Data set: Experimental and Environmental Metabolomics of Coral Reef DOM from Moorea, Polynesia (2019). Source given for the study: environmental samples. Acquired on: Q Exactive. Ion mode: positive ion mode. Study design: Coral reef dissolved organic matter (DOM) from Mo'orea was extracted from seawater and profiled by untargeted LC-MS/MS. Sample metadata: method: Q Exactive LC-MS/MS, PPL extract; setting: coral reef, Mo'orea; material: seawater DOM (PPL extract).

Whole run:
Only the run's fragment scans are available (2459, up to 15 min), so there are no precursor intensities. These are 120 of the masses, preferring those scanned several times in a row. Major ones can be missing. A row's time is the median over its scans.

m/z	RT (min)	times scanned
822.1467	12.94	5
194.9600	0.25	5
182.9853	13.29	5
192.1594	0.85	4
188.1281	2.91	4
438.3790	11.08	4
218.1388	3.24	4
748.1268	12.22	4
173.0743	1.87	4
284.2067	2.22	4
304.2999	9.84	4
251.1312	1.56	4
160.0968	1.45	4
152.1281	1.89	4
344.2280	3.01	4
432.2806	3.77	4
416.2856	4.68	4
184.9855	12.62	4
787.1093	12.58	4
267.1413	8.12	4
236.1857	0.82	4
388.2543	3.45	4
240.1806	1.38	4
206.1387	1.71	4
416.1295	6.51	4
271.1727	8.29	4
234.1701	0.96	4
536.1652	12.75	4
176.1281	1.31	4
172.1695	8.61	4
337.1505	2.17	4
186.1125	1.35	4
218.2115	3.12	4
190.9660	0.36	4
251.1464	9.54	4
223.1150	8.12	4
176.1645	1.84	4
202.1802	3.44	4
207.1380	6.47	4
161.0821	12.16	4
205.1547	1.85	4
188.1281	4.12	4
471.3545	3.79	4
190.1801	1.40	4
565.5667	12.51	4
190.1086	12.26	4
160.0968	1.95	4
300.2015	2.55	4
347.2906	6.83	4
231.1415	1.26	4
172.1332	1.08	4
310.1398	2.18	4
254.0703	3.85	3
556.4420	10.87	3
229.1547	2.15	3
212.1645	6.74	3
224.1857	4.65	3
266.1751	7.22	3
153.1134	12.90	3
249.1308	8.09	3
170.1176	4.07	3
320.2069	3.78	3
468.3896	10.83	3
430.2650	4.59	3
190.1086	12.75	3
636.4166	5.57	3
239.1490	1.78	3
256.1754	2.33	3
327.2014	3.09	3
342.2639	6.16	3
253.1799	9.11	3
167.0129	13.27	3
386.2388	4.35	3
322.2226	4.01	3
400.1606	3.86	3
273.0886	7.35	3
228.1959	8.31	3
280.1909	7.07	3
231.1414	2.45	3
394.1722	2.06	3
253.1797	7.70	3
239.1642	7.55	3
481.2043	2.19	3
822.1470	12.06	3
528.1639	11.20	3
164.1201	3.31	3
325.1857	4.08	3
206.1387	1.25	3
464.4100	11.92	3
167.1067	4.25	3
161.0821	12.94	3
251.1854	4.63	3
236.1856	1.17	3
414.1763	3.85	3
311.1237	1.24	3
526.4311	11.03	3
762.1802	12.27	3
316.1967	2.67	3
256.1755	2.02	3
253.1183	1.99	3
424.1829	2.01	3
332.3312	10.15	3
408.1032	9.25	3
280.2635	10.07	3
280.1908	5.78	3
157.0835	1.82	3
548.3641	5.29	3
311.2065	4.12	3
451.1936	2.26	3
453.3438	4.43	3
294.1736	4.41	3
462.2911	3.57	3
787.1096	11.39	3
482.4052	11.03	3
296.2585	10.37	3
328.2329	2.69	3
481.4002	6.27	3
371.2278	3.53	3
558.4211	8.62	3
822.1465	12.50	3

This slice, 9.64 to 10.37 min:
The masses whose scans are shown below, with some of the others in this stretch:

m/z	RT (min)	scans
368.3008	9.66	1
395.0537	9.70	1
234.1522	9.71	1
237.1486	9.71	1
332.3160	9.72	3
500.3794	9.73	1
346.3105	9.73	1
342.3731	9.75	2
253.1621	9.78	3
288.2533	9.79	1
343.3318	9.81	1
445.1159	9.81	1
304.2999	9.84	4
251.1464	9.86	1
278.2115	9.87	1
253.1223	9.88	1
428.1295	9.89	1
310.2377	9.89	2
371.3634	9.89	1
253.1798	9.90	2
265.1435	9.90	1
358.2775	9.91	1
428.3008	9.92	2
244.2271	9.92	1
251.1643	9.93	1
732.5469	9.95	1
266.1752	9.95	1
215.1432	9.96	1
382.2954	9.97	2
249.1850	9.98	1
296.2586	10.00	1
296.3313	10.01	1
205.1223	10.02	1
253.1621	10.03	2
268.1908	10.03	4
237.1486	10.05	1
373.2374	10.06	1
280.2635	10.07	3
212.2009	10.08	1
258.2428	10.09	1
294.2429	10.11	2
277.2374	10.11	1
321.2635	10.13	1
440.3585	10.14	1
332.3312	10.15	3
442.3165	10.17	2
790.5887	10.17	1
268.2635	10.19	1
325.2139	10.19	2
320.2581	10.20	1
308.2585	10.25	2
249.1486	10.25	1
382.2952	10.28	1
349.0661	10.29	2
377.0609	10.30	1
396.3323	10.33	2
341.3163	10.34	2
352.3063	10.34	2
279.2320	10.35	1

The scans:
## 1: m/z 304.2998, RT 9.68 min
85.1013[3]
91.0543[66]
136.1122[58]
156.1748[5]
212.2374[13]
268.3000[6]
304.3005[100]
Ion C21H38N+, likely [M]+ of C21H38N; structure open. (p = 0.89)

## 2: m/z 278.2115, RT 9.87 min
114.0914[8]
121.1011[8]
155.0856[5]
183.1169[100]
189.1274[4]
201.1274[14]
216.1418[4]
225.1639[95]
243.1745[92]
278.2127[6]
Ion C17H28NO2+, likely [M+NH4]+ of C17H24O2; structure open. (p = 0.74)

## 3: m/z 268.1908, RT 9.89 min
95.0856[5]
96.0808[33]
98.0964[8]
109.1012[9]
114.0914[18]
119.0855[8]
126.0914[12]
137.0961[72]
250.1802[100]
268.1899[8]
Assigned product ions: 250.1802 C15H24NO2+, 137.0961 C9H13O+, 126.0914 C7H12NO+, 114.0914 C6H12NO+, 109.1012 C8H13+, 96.0808 C6H10N+. The ion is C15H26NO3+. (p = 1.00).
Chance of each structure for C15H25NO3 [M+H]+:
- 2-[1-[(2-oxoazepan-1-yl)methyl]cyclohexyl]acetic acid, O=C(O)CC1(CN2CCCCCC2=O)CCCCC1, p=25%
- none of these, p=75%

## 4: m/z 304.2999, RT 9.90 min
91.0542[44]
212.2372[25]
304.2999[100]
The ion is C21H38N+. (p = 1.00)

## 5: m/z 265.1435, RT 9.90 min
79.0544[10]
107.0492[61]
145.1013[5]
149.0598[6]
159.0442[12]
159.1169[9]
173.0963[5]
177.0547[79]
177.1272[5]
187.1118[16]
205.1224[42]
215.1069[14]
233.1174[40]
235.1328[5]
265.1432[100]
The ion is C15H21O4+. (p = 1.00)

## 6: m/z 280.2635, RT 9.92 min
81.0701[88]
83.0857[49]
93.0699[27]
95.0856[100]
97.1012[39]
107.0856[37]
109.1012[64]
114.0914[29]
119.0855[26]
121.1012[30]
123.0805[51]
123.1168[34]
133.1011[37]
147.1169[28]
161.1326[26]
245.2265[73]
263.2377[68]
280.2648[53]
Peaks explained: 95.0856 C7H11+, 81.0701 C6H9+. The ion is C18H34NO+. (p = 0.99)

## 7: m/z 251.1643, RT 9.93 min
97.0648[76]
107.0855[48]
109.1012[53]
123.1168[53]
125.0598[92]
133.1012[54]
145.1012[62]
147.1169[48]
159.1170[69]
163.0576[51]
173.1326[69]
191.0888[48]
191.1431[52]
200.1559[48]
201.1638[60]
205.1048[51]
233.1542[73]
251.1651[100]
Ion C15H23O3+, likely [M+H]+ of C15H22O3; structure open. (p = 0.85)

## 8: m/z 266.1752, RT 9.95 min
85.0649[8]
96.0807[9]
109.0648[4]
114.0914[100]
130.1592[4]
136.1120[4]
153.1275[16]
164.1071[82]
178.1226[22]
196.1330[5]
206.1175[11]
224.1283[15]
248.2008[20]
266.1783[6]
Fragment formulas: 164.1071 C10H14NO+, 114.0914 C6H12NO+. The ion is C15H24NO3+. (p = 0.99)

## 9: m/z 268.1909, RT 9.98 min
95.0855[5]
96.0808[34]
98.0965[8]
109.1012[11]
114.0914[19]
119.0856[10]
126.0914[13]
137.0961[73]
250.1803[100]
Fragment formulas: 250.1803 C15H24NO2+, 137.0961 C9H13O+, 126.0914 C7H12NO+, 114.0914 C6H12NO+, 109.1012 C8H13+, 96.0808 C6H10N+. The ion is C15H26NO3+. (p = 1.00).
Chance of each structure for C15H25NO3 [M+H]+:
- 2-[1-[(2-oxoazepan-1-yl)methyl]cyclohexyl]acetic acid, O=C(O)CC1(CN2CCCCCC2=O)CCCCC1, p=25%
- none of these, p=75%

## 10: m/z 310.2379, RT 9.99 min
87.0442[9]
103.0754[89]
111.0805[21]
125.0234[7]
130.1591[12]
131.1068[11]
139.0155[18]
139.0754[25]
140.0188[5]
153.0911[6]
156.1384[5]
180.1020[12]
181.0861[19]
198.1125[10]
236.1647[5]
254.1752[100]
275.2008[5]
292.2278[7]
The ion is C18H32NO3+. (p = 0.91)

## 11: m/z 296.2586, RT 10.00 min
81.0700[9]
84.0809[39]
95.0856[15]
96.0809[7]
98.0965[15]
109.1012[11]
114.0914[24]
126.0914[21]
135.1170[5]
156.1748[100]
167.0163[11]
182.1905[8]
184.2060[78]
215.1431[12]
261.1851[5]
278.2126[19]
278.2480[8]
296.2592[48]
The ion is C18H34NO2+. (p = 0.99)

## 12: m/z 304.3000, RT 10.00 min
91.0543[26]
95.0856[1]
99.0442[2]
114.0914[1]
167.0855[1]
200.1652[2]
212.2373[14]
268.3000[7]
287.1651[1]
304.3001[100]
Benzododecinium, CCCCCCCCCCCC[N+](C)(C)Cc1ccccc1 or a close isomer (C21H38N, [M]+). (p = 0.92) Class: Benzene and substituted derivatives.

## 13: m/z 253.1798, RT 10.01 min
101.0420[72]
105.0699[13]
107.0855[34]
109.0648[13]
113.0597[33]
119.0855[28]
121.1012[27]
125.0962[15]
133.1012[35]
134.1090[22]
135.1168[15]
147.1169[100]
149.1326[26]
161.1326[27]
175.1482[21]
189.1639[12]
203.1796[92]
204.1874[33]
Fragments: 161.1326 C12H17+, 147.1169 C11H15+, 133.1012 C10H13+, 119.0855 C9H11+, 113.0597 C6H9O2+, 107.0855 C8H11+. Ion C15H25O3+, likely [M+H]+ of C15H24O3; structure open. (p = 0.95)

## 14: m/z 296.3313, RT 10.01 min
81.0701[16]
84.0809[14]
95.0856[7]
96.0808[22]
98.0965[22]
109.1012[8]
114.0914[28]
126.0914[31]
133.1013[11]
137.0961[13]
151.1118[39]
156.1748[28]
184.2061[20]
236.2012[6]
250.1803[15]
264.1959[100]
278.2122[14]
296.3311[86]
The ion is C20H42N+. A better scan would help confirm this. Much of the strong signal is not assigned to this ion.

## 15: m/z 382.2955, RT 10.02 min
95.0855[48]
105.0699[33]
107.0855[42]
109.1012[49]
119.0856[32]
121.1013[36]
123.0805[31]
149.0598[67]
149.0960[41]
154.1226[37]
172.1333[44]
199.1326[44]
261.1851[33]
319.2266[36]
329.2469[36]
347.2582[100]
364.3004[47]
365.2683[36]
The ion is C22H40NO4+. (p = 1.00)

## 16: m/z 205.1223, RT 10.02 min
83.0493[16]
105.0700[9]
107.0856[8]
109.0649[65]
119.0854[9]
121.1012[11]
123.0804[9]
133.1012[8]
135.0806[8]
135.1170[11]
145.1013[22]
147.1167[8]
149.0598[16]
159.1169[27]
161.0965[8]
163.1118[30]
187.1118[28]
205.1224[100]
Fragments: 187.1118 C13H15O+, 163.1118 C11H15O+, 109.0649 C7H9O+. The ion is C13H17O2+. (p = 1.00)

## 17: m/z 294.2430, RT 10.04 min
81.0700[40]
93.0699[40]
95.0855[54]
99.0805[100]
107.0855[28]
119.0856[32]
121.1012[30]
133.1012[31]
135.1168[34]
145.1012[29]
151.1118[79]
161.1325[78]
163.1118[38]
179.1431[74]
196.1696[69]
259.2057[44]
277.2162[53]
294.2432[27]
The ion is C18H32NO2+. (p = 0.99)

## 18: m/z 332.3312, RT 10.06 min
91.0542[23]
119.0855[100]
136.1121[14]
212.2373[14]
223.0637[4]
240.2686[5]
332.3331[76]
Assigned product ions: 240.2686 C16H34N+, 212.2373 C14H30N+, 136.1121 C9H14N+, 119.0855 C9H11+, 91.0542 C7H7+. The ion is C23H42N+. (p = 1.00)

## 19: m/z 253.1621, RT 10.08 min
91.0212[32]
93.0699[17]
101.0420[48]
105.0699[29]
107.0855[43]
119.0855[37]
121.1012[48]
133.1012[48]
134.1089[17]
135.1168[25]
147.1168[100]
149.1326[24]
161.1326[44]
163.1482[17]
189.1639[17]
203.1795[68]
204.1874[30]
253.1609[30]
Ion formula probably C15H25OS+. (p = 0.58)

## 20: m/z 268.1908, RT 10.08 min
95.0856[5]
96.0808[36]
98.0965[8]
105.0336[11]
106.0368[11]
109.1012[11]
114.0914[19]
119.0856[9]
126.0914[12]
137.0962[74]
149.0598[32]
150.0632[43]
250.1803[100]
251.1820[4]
The ion is C15H26NO3+. (p = 1.00).
Chance of each structure for C15H25NO3 [M+H]+:
- 2-[1-[(2-oxoazepan-1-yl)methyl]cyclohexyl]acetic acid, O=C(O)CC1(CN2CCCCCC2=O)CCCCC1, p=24%
- none of these, p=76%

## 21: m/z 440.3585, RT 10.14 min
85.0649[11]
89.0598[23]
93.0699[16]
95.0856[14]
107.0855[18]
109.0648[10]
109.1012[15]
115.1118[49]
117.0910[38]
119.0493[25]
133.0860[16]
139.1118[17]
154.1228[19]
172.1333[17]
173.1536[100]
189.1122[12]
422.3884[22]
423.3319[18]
Ion C22H50NO7+, likely [M+NH4]+ of C22H46O7; structure open. (p = 0.91).
Chance of each structure for C22H46O7 [M+NH4]+:
- CCCCOCC(C)OCC(C)OCC(C)OCC(C)OCC(C)OCC(C)O, p=15%
- CCCCOC(C)COC(C)COC(C)COC(C)COC(C)COC(C)CO, p=3%
- none of these, p=82%

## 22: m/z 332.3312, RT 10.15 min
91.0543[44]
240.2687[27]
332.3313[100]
Benzyl-dimethyl-tetradecylammonium, CCCCCCCCCCCCCC[N+](C)(C)Cc1ccccc1 or a close isomer (C23H42N, [M]+). (p = 0.99) Class: Benzene and substituted derivatives.

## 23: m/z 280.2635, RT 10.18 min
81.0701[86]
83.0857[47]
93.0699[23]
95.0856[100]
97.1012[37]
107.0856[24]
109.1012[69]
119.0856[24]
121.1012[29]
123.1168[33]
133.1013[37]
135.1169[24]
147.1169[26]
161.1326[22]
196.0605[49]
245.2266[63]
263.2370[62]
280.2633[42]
The ion is C18H34NO+. (p = 0.99) Class: Fatty Acyls.

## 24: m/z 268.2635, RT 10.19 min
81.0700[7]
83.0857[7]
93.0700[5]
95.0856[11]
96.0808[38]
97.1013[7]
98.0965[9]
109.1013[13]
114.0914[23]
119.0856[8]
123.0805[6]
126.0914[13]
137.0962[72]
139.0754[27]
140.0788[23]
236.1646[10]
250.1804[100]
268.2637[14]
Ion formula probably C17H34NO+. May be an in-source fragment. (p = 0.58)

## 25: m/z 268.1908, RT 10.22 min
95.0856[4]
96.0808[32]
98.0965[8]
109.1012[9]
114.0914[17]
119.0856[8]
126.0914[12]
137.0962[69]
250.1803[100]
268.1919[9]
The ion is C15H26NO3+. (p = 1.00).
Chance of each structure for C15H25NO3 [M+H]+:
- 2-[1-[(2-oxoazepan-1-yl)methyl]cyclohexyl]acetic acid, O=C(O)CC1(CN2CCCCCC2=O)CCCCC1, p=25%
- none of these, p=75%

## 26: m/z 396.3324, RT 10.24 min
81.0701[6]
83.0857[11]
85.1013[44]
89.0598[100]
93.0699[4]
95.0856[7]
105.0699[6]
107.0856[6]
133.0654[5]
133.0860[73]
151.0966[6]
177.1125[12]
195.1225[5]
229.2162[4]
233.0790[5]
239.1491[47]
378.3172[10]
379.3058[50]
Ion C20H46NO6+, likely [M+NH4]+ of C20H42O6; structure open. (p = 0.93). Class: Organooxygen compounds.
Chance of each structure for C20H42O6 [M+NH4]+:
- 2-[2-[2-[2-(2-decoxyethoxy)ethoxy]ethoxy]ethoxy]ethanol, CCCCCCCCCCOCCOCCOCCOCCOCCO, p=52%
- CCCCC(C)CCCCOCCOCCOCCOCCOCCO, p=6%
- CCCCCCC(C)CCOCCOCCOCCOCCOCCO, p=5%
- CC(C)CCCCCCCOCCOCCOCCOCCOCCO, p=4%
- CCCCCC(C)CCCOCCOCCOCCOCCOCCO, p=4%
- none of these, p=29%

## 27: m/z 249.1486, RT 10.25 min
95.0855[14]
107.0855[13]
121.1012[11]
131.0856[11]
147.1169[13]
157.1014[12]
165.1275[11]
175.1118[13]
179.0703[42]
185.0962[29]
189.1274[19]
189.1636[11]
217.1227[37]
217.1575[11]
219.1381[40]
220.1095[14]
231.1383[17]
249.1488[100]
The ion is C15H21O3+. (p = 1.00)

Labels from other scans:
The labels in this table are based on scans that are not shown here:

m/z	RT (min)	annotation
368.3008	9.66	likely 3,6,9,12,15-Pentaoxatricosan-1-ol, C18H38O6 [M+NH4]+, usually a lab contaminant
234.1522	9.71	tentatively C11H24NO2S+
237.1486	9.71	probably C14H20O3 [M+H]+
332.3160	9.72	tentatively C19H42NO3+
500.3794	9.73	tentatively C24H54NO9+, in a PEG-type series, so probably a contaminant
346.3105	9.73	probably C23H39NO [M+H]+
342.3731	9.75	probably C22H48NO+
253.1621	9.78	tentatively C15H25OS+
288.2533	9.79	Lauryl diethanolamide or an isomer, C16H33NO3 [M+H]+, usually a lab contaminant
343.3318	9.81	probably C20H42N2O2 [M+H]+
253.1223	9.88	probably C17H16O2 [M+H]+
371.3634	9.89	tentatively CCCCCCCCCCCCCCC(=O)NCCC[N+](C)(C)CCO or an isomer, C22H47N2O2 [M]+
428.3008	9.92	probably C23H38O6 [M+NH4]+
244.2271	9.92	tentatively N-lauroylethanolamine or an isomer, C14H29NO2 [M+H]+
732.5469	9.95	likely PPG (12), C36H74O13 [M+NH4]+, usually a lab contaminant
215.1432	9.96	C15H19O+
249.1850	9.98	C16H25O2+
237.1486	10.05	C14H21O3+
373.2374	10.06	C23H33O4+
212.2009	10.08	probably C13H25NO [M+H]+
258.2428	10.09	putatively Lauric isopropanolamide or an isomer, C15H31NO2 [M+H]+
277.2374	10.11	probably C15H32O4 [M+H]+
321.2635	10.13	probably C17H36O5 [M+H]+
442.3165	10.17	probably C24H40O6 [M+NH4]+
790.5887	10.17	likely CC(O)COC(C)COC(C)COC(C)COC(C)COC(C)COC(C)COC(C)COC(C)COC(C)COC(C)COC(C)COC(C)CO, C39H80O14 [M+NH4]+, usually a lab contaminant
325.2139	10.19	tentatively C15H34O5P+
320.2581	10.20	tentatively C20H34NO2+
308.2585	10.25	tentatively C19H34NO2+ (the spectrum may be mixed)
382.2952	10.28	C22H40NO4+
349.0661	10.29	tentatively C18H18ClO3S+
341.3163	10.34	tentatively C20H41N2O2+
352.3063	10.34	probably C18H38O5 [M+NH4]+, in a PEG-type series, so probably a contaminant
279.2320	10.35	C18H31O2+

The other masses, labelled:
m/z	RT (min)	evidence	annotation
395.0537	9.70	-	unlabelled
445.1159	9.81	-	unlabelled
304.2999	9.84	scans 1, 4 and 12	Benzododecinium or an isomer, C21H38N [M]+, usually a lab contaminant
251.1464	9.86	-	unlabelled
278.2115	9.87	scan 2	probably C17H24O2 [M+NH4]+
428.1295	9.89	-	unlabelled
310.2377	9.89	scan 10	C18H32NO3+
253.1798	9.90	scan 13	probably C15H24O3 [M+H]+
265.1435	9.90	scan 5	C15H21O4+
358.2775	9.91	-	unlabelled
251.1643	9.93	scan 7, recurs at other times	probably C15H22O3 [M+H]+ (perhaps background, or a peak's tail)
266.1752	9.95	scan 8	C15H24NO3+
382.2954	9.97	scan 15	C22H40NO4+
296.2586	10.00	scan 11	C18H34NO2+
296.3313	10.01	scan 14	probably C20H42N+ (the spectrum may be mixed)
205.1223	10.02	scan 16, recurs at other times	C13H17O2+ (perhaps background, or a peak's tail)
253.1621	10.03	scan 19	tentatively C15H25OS+
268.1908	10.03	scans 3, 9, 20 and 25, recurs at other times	C15H26NO3+ (perhaps background, or a peak's tail)
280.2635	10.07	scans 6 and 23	C18H34NO+
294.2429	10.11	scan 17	C18H32NO2+
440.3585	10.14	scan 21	probably C22H46O7 [M+NH4]+, in a PEG-type series, so probably a contaminant
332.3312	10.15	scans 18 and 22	Benzyl-dimethyl-tetradecylammonium or an isomer, C23H42N [M]+, usually a lab contaminant
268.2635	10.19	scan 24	tentatively C17H34NO+
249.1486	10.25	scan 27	C15H21O3+
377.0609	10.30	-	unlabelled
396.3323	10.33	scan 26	probably C20H42O6 [M+NH4]+, in a PEG-type series, so probably a contaminant